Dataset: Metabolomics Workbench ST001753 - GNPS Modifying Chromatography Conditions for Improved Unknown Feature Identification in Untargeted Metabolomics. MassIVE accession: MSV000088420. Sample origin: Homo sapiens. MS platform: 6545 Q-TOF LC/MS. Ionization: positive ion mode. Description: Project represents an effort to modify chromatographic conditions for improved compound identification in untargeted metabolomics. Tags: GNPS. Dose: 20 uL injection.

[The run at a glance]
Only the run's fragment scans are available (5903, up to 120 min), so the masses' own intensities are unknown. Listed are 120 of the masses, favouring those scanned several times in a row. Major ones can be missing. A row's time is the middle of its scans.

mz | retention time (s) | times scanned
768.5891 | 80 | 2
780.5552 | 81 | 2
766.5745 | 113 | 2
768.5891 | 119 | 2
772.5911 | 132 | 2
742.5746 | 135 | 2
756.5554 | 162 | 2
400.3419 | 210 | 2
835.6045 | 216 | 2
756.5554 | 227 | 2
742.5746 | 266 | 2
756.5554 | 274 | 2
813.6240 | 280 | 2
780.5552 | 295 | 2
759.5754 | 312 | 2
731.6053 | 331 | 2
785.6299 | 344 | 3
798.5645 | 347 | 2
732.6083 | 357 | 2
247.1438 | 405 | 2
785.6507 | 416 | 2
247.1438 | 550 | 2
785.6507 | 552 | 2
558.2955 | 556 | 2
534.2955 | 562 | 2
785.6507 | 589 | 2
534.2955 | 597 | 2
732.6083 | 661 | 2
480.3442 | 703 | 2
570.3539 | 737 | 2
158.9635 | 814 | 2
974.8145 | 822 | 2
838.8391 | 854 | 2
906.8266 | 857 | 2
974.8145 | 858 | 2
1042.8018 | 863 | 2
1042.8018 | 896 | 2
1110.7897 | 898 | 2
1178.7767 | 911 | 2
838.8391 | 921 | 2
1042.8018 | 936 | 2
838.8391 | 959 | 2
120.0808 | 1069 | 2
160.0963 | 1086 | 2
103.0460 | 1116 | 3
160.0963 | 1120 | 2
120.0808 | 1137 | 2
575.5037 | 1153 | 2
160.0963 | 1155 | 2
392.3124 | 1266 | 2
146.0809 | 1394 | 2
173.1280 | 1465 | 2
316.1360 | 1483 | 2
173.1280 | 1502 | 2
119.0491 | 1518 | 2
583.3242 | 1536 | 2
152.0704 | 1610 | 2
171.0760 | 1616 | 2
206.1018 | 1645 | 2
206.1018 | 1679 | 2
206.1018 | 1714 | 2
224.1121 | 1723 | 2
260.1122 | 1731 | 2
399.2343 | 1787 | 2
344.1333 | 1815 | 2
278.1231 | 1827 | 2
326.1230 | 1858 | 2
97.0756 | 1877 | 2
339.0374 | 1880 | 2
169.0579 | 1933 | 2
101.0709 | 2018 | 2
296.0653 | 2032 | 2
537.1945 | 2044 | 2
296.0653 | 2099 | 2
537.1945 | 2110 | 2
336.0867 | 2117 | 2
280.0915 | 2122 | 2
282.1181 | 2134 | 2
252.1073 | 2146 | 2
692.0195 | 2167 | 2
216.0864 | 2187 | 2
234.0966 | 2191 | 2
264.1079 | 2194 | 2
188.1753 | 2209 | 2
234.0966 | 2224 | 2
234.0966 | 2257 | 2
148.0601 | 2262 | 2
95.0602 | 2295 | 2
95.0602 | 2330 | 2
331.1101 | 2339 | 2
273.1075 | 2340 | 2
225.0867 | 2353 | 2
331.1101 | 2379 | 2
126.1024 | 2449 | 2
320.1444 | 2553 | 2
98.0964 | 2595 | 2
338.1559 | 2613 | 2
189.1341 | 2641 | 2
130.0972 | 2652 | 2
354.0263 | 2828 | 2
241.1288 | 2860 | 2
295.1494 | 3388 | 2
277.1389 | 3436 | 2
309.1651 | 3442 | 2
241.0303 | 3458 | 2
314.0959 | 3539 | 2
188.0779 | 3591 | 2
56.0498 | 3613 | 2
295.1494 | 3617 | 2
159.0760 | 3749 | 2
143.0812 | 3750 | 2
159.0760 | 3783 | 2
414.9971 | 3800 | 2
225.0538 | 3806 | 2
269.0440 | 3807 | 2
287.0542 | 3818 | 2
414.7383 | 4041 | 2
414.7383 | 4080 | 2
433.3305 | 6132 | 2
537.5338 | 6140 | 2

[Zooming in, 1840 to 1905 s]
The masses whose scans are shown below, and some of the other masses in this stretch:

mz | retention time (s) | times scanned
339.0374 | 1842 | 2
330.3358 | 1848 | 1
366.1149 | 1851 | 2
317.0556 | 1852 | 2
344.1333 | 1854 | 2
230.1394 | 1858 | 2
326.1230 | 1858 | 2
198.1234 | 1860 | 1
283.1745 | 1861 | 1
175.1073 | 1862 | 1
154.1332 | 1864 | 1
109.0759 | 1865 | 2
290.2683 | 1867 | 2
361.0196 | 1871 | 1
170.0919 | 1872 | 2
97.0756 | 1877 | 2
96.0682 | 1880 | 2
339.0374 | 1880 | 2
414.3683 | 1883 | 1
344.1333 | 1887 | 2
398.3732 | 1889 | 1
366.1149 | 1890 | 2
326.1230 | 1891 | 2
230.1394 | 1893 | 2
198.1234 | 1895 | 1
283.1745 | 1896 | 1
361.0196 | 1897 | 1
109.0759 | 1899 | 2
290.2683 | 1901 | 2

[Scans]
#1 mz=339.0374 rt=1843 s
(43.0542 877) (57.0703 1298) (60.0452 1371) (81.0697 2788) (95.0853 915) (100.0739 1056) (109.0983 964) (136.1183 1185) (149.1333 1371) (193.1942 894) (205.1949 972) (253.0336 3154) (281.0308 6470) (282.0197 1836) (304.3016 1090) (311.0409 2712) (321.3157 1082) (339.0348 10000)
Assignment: By mass alone: 95.0853 C7H11+, 81.0697 C6H9+, 60.0452 C2H6NO+, 57.0703 C4H9+, 43.0542 C3H7+.

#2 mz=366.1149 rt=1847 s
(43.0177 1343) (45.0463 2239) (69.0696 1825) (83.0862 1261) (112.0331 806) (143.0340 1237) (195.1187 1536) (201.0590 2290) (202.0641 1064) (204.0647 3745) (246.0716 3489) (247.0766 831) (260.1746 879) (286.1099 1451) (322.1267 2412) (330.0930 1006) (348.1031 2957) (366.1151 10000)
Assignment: Ion formula probably C15H21NNaO8+. A better scan would help confirm this.
Fragment ions: 43.0177 C2H3O+; 69.0696 C5H9+; 83.0862 C6H11+; 143.0340 C6H7O4+; 201.0590 C5H13O8+ loss of C10H8NNa; 204.0647 C11H10NO3+; 322.1267 C14H21NNaO6+ loss of CO2; 348.1031 C15H19NNaO7+ loss of H2O; 366.1151 precursor

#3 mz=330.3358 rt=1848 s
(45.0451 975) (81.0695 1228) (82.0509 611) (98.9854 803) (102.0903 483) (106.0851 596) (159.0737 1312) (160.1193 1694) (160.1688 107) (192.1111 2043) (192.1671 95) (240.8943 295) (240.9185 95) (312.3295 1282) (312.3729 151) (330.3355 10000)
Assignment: By mass alone: 160.1688 C9H22NO+, 106.0851 C4H12NO2+, 81.0695 C6H9+.

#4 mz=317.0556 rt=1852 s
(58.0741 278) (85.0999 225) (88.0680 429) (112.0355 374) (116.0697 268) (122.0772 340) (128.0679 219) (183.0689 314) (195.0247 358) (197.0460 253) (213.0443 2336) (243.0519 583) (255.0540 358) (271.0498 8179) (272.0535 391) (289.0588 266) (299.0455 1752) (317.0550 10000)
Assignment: Precursor loses H2O to 299.0455, CH2O2 to 271.0498.

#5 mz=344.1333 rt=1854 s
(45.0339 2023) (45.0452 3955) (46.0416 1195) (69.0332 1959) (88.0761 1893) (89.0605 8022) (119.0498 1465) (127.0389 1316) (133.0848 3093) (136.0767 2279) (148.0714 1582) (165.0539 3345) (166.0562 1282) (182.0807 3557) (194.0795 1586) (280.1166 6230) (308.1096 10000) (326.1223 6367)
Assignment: Likely formula C15H21NO8 ([M+H]+, ion C15H22NO8+). A better scan would help confirm this.
Possible structures for C15H21NO8 [M+H]+ (probability): 0.18 N-Fructosyl tyrosine, O=C(O)C(Cc1ccc(O)cc1)NCC1(O)OC(CO)C(O)C1O; 0.06 NC(Cc1ccc(O)cc1)C(=O)OC(C=O)C(O)C(O)C(O)CO; 0.03 O=C(O)C(Cc1ccc(O)cc1)NC1(CO)OC(CO)C(O)C1O; 0.03 N-(1-deoxy-fructopyranos-1-yl)-tyrosine betaine, O=C(O)C(Cc1ccc(O)cc1)NCC1(O)OCC(O)C(O)C1O; 0.70 other
Fragment ions: 45.0339 C2H5O+; 69.0332 C4H5O+; 88.0761 C4H10NO+; 89.0605 C4H9O2+; 119.0498 C8H7O+; 127.0389 C6H7O3+; 133.0848 C6H13O3+; 136.0767 C8H10NO+; 165.0539 C9H9O3+ loss of C6H13NO5; 182.0807 C9H12NO3+ loss of C6H10O5; 280.1166 C14H18NO5+ loss of CH2O2 + H2O; 326.1223 C15H20NO7+ loss of H2O

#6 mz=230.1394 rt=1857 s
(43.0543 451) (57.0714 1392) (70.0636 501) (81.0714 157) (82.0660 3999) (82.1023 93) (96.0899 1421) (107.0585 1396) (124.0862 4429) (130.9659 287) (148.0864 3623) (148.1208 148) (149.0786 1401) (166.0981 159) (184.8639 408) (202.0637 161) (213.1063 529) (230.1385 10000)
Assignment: Ion formula C12H16N5+; adduct and structure open. Likely class: Diazines. A better scan would help confirm this.
Fragment ions: 43.0543 C3H7+ loss of C9H9N5; 82.0660 C5H8N+ loss of C7H8N4; 124.0862 C6H10N3+ loss of C6H6N2; 148.0864 C8H10N3+ loss of C4H6N2; 230.1385 precursor

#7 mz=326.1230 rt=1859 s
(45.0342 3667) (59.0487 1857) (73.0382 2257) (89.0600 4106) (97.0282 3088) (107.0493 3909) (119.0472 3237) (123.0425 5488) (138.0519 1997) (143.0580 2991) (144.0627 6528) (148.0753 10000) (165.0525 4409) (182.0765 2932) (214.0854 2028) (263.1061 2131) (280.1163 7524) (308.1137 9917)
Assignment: Elutes with scan 5, and the two masses fit one molecule, C15H21NO8, as [M+H]+ there and [M+H-H2O]+ here. Tentatively N-Fructosyl tyrosine, O=C(O)C(Cc1ccc(O)cc1)NCC1(O)OC(CO)C(O)C1O or a related isomer (C15H21NO8, [M+H-H2O]+). Likely class: Carboxylic acids and derivatives.
Possible structures for C15H21NO8 [M+H-H2O]+ (probability): 0.24 N-Fructosyl tyrosine, O=C(O)C(Cc1ccc(O)cc1)NCC1(O)OC(CO)C(O)C1O; 0.12 N-(1-deoxy-fructopyranos-1-yl)-tyrosine betaine, O=C(O)C(Cc1ccc(O)cc1)NCC1(O)OCC(O)C(O)C1O; 0.08 O=C(O)C(Cc1ccc(O)cc1)NCC(=O)C(O)C(O)C(O)CO; 0.07 O=C(O)C(Cc1ccc(O)cc1)NC1(CO)OC(CO)C(O)C1O; 0.49 other
Fragment ions: 45.0342 C2H5O+; 59.0487 C3H7O+; 89.0600 C4H9O2+; 97.0282 C5H5O2+; 107.0493 C7H7O+; 148.0753 C9H10NO+ loss of C6H10O6; 214.0854 C13H12NO2+; 280.1163 C14H18NO5+ loss of CH2O2; 308.1137 C15H18NO6+ loss of H2O

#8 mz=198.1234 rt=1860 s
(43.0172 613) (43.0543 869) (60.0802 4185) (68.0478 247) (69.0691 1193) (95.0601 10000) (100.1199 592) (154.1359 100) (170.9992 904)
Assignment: Likely Hercynine, C[N+](C)(C)C(Cc1cnc[nH]1)C(=O)[O-] (C9H15N3O2, [M+H]+). Likely class: Carboxylic acids and derivatives.
Possible structures for C9H15N3O2 [M+H]+ (probability): 0.77 Hercynine, C[N+](C)(C)C(Cc1cnc[nH]1)C(=O)[O-]; 0.23 other
Fragment ions: 43.0172 C2H3O+ loss of C7H13N3O; 43.0543 C3H7+ loss of C6H9N3O2; 60.0802 C3H10N+ protonated trimethylamine; 69.0691 C5H9+ loss of C4H7N3O2; 95.0601 C5H7N2+ loss of C4H9NO2

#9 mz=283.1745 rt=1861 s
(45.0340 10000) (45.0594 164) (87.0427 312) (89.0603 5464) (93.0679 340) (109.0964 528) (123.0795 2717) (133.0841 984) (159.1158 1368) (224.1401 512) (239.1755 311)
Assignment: Tentatively Hexaethylene glycol, OCCOCCOCCOCCOCCOCCO (C12H26O7, [M+H]+). Likely class: Organooxygen compounds.
Possible structures for C12H26O7 [M+H]+ (probability): 0.67 Hexaethylene glycol, OCCOCCOCCOCCOCCOCCO; 0.33 other
Fragment ions: 45.0340 C2H5O+; 89.0603 C4H9O2+ loss of C8H18O5; 123.0795 C8H11O+

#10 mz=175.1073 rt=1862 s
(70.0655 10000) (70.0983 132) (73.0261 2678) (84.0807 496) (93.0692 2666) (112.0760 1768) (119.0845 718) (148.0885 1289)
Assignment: Likely formula C7H14N2O3 ([M+H]+, ion C7H15N2O3+).
Possible structures (probability): 0.18 N-acetylproline, CC(=O)N1CCCC1C(=O)O as [M+NH4]+; 0.10 N-Alpha-Acetyl-Ornithine, CC(=O)NC(CCCN)C(=O)O as [M+H]+; 0.72 other
Fragment ions: 70.0655 C4H8N+ loss of C3H7NO3; 84.0807 C5H10N+ loss of C2H5NO3; 112.0760 C6H10NO+ loss of CH5NO2

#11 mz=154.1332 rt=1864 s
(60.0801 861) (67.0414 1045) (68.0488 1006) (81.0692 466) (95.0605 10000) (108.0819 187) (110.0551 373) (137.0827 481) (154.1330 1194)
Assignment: Tentatively 2-(1H-imidazol-5-yl)ethyl-trimethylazanium, C[N+](C)(C)CCc1cnc[nH]1 (C8H16N3, [M]+).
Possible structures for C8H16N3 [M]+ (probability): 0.62 2-(1H-imidazol-5-yl)ethyl-trimethylazanium, C[N+](C)(C)CCc1cnc[nH]1; 0.38 other
Fragment ions: 60.0801 C3H10N+ loss of C5H6N2; 68.0488 C4H6N+ loss of C4H10N2; 81.0692 C6H9+ loss of C2H7N3; 95.0605 C5H7N2+ loss of C3H9N; 154.1330 precursor

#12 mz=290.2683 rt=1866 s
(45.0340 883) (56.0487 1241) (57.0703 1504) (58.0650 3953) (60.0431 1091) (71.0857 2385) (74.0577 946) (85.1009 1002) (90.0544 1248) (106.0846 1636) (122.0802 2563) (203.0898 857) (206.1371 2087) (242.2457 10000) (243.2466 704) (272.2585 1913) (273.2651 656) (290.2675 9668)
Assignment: Ion formula C16H36NO3+; adduct and structure open. Likely class: Organonitrogen compounds.
Fragment ions: 45.0340 C2H5O+; 56.0487 C3H6N+; 57.0703 C4H9+; 58.0650 C3H8N+; 71.0857 C5H11+; 85.1009 C6H13+; 90.0544 C3H8NO2+; 122.0802 C4H12NO3+ loss of C12H24; 272.2585 C16H34NO2+ loss of H2O; 290.2675 precursor

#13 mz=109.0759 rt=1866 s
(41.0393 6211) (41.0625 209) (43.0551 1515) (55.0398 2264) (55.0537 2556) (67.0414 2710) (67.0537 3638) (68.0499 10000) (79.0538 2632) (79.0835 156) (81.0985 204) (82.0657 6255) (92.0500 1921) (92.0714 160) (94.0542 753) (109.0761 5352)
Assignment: Ion formula C6H9N2+; adduct and structure open.
Fragment ions: 41.0393 C3H5+ loss of C3H4N2; 43.0551 C3H7+ loss of C3H2N2; 55.0537 C4H7+ loss of C2H2N2; 67.0537 C5H7+ loss of CH2N2; 68.0499 C4H6N+ loss of C2H3N; 82.0657 C5H8N+ loss of HCN; 92.0500 C6H6N+ loss of NH3; 109.0761 precursor

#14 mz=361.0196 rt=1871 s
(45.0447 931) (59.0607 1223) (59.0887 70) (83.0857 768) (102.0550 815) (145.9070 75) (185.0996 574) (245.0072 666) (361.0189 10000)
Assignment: By mass alone: 102.0550 C4H8NO2+, 83.0857 C6H11+, 59.0607 C2H7N2+.

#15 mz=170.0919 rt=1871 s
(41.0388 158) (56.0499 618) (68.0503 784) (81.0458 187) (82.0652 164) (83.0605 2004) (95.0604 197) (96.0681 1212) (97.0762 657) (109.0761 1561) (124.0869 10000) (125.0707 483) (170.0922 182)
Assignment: Likely 1-Methyl-L-histidine, Cn1cnc(CC(N)C(=O)O)c1 (C7H11N3O2, [M+H]+). Likely class: Carboxylic acids and derivatives.
Possible structures for C7H11N3O2 [M+H]+ (probability): 0.88 1-Methyl-L-histidine, Cn1cnc(CC(N)C(=O)O)c1; 0.12 other
Fragment ions: 56.0499 C3H6N+ loss of C4H6N2O2; 68.0503 C4H6N+ loss of C3H6N2O2; 83.0605 C4H7N2+ loss of C3H5NO2; 97.0762 C5H9N2+ loss of C2H3NO2; 109.0761 C6H9N2+ loss of CH3NO2; 124.0869 C6H10N3+ loss of CH2O2; 125.0707 C6H9N2O+ loss of CH3NO; 170.0922 precursor

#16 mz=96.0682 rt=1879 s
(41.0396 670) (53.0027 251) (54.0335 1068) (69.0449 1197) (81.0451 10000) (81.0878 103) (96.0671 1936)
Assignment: By mass alone: 81.0451 C4H5N2+, 69.0449 C3H5N2+, 54.0335 C3H4N+, 41.0396 C3H5+.

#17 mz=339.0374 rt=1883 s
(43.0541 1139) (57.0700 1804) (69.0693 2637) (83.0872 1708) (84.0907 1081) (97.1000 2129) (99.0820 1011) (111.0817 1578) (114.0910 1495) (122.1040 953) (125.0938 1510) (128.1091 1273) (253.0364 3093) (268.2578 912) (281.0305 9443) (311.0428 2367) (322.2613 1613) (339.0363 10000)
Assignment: Precursor loses CO to 311.0428, C3H2O3 to 253.0364. By mass alone: 97.1000 C7H13+, 69.0693 C5H9+, 57.0700 C4H9+, 43.0541 C3H7+.

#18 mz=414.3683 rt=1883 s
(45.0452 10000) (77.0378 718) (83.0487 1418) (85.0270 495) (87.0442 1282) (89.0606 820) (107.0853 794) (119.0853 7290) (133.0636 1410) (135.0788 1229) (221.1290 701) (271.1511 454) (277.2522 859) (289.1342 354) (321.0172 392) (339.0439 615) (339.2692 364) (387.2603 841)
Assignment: By mass alone: 119.0853 C9H11+, 107.0853 C8H11+, 89.0606 C4H9O2+, 87.0442 C4H7O2+. Ranked ion formulas (unconfirmed): C23H48N3O3+ 0.29.

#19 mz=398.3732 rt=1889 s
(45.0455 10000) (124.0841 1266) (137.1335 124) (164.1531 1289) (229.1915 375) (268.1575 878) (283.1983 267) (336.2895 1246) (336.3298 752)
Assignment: Ranked ion formulas (unconfirmed): C23H48N3O2+ 0.19.

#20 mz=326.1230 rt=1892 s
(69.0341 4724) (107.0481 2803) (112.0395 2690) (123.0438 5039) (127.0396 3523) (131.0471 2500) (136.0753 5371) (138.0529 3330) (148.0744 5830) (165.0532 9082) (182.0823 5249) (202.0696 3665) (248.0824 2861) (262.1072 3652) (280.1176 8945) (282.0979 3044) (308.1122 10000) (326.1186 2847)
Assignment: Tentatively N-Fructosyl tyrosine, O=C(O)C(Cc1ccc(O)cc1)NCC1(O)OC(CO)C(O)C1O or a related isomer (C15H21NO8, [M+H-H2O]+). Likely class: Carboxylic acids and derivatives.
Possible structures for C15H21NO8 [M+H-H2O]+ (probability): 0.24 N-Fructosyl tyrosine, O=C(O)C(Cc1ccc(O)cc1)NCC1(O)OC(CO)C(O)C1O; 0.12 N-(1-deoxy-fructopyranos-1-yl)-tyrosine betaine, O=C(O)C(Cc1ccc(O)cc1)NCC1(O)OCC(O)C(O)C1O; 0.08 O=C(O)C(Cc1ccc(O)cc1)NCC(=O)C(O)C(O)C(O)CO; 0.07 O=C(O)C(Cc1ccc(O)cc1)NC1(CO)OC(CO)C(O)C1O; 0.49 other
Fragment ions: 69.0341 C4H5O+; 107.0481 C7H7O+; 112.0395 C5H6NO2+; 123.0438 C7H7O2+; 127.0396 C6H7O3+ loss of C9H13NO4; 136.0753 C8H10NO+ loss of C7H10O6; 182.0823 C9H12NO3+ loss of C6H8O4; 202.0696 C8H12NO5+ loss of C7H8O2; 262.1072 C14H16NO4+ loss of CH2O2 + H2O; 280.1176 C14H18NO5+ loss of CH2O2; 282.0979 C13H16NO6+ loss of C2H4O; 308.1122 C15H18NO6+ loss of H2O

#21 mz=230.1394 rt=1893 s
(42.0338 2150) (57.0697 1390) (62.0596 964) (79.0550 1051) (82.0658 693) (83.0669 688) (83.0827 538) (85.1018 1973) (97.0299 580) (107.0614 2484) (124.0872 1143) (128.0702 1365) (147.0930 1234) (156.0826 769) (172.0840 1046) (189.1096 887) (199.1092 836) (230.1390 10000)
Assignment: Ion formula C12H16N5+; adduct and structure open. Likely class: Diazines. A better scan would help confirm this.
Fragment ions: 42.0338 C2H4N+ loss of C10H12N4; 57.0697 C4H9+ loss of C8H7N5; 79.0550 C6H7+ loss of C6H9N5; 82.0658 C5H8N+ loss of C7H8N4; 85.1018 C6H13+ loss of C6H3N5; 107.0614 C6H7N2+ loss of C6H9N3; 124.0872 C6H10N3+ loss of C6H6N2; 230.1390 precursor

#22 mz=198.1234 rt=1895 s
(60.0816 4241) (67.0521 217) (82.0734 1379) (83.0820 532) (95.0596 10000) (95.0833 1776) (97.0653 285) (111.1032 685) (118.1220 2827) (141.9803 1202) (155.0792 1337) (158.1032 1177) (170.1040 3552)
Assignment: Ion formula probably C9H16N3O2+.
Possible structures for C9H15N3O2 [M+H]+ (probability): 0.34 Hercynine, C[N+](C)(C)C(Cc1cnc[nH]1)C(=O)[O-]; 0.66 other
Fragment ions: 60.0816 C3H10N+ loss of C6H6N2O2; 95.0596 C5H7N2+ loss of C4H9NO2

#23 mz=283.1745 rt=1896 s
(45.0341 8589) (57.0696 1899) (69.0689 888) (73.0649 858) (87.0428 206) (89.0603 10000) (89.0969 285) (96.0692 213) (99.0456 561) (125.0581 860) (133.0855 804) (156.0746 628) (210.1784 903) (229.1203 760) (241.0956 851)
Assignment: Tentatively Hexaethylene glycol, OCCOCCOCCOCCOCCOCCO (C12H26O7, [M+H]+). Likely class: Organooxygen compounds.
Possible structures for C12H26O7 [M+H]+ (probability): 0.66 Hexaethylene glycol, OCCOCCOCCOCCOCCOCCO; 0.34 other
Fragment ions: 45.0341 C2H5O+; 57.0696 C4H9+; 69.0689 C5H9+; 73.0649 C4H9O+; 89.0603 C4H9O2+ loss of C8H18O5; 133.0855 C6H13O3+ loss of C6H14O4

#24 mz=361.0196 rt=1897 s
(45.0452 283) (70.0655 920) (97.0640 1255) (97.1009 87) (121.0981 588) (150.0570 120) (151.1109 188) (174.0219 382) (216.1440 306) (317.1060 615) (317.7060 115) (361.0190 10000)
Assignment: By mass alone: 97.1009 C7H13+, 70.0655 C4H8N+.

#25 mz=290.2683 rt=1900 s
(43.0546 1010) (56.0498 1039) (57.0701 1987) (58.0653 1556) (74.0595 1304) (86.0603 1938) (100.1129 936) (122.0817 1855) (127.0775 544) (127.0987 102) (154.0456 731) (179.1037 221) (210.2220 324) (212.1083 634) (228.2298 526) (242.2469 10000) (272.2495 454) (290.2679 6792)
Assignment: Ion formula C16H36NO3+; adduct and structure open. Likely class: Organonitrogen compounds.
Fragment ions: 43.0546 C3H7+; 56.0498 C3H6N+; 57.0701 C4H9+; 58.0653 C3H8N+; 74.0595 C3H8NO+; 86.0603 C4H8NO+; 100.1129 C6H14N+ loss of C10H22O3; 122.0817 C4H12NO3+ loss of C12H24; 242.2469 C15H32NO+ loss of CH4O2; 290.2679 precursor

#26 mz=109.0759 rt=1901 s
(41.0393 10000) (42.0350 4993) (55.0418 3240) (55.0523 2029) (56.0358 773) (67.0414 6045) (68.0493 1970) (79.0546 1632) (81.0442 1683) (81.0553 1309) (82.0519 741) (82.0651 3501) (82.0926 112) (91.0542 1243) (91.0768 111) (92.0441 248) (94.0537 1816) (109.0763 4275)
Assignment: Likely formula C6H8N2 ([M+H]+, ion C6H9N2+).
Possible structures for C6H8N2 [M+H]+ (probability): 0.30 2,3-dimethylpyrazine, Cc1nccnc1C; 0.14 2,6-dimethylpyrazine, Cc1cncc(C)n1; 0.08 2,5-dimethylpyrazine, Cc1cnc(C)cn1; 0.48 other
Fragment ions: 41.0393 C3H5+ loss of C3H4N2; 42.0350 C2H4N+ loss of C4H5N; 68.0493 C4H6N+ loss of C2H3N; 81.0442 C4H5N2+ loss of C2H4; 82.0651 C5H8N+ loss of HCN; 109.0763 precursor

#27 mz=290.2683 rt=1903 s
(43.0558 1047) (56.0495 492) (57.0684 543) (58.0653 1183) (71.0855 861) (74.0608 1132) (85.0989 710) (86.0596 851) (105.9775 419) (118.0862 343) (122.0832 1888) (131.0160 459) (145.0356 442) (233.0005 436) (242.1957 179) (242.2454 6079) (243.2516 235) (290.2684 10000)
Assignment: Ion formula C16H36NO3+; adduct and structure open. A better scan would help confirm this.

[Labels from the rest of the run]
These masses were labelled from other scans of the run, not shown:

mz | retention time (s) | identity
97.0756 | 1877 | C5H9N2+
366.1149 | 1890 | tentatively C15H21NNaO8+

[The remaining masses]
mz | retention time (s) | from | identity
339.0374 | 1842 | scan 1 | unlabelled
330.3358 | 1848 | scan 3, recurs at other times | unlabelled (perhaps background, or a peak's tail)
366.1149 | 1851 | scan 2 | tentatively C15H21NNaO8+
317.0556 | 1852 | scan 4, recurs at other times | unlabelled (perhaps background, or a peak's tail)
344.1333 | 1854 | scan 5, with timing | probably [M+H]+ of the molecule that gives 326.1230 (tentatively N-Fructosyl tyrosine or an isomer)
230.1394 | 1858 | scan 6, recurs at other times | probably C12H16N5+ (perhaps background, or a peak's tail)
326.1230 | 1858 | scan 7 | tentatively N-Fructosyl tyrosine or an isomer, C15H21NO8 [M+H-H2O]+
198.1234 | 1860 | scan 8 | likely Hercynine, C9H15N3O2 [M+H]+
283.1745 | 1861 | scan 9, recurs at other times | tentatively Hexaethylene glycol, C12H26O7 [M+H]+, usually a lab contaminant (perhaps background, or a peak's tail)
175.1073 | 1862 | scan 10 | probably C7H14N2O3 [M+H]+
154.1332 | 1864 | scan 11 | tentatively 2-(1H-imidazol-5-yl)ethyl-trimethylazanium, C8H16N3 [M]+
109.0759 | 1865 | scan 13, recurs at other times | C6H9N2+ (perhaps background, or a peak's tail)
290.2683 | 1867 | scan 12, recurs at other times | C16H36NO3+ (perhaps background, or a peak's tail)
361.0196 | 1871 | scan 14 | unlabelled
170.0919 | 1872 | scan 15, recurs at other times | likely 1-Methyl-L-histidine, C7H11N3O2 [M+H]+ (perhaps background, or a peak's tail)
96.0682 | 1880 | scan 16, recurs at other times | unlabelled (perhaps background, or a peak's tail)
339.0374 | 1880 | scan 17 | unlabelled
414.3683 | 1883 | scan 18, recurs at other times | unlabelled (perhaps background, or a peak's tail)
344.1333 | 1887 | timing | probably [M+H]+ of the molecule that gives 326.1230 (tentatively N-Fructosyl tyrosine or an isomer)
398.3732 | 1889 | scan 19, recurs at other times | unlabelled (perhaps background, or a peak's tail)
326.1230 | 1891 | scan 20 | tentatively N-Fructosyl tyrosine or an isomer, C15H21NO8 [M+H-H2O]+
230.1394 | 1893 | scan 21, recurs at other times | probably C12H16N5+ (perhaps background, or a peak's tail)
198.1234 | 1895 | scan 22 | tentatively C9H16N3O2+
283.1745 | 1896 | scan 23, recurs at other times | tentatively Hexaethylene glycol, C12H26O7 [M+H]+, usually a lab contaminant (perhaps background, or a peak's tail)
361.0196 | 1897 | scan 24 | unlabelled
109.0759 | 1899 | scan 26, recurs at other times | probably C6H8N2 [M+H]+ (perhaps background, or a peak's tail)
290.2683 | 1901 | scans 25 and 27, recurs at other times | C16H36NO3+ (perhaps background, or a peak's tail)

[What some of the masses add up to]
- At 1858 s, 2 masses probably come from one molecule, tentatively N-Fructosyl tyrosine or an isomer (C15H21NO8): 326.1230 [M+H-H2O]+ and 344.1333 [M+H]+.
- At 1891 s, 2 masses probably come from one molecule, tentatively N-Fructosyl tyrosine or an isomer (C15H21NO8): 326.1230 [M+H-H2O]+ and 344.1333 [M+H]+.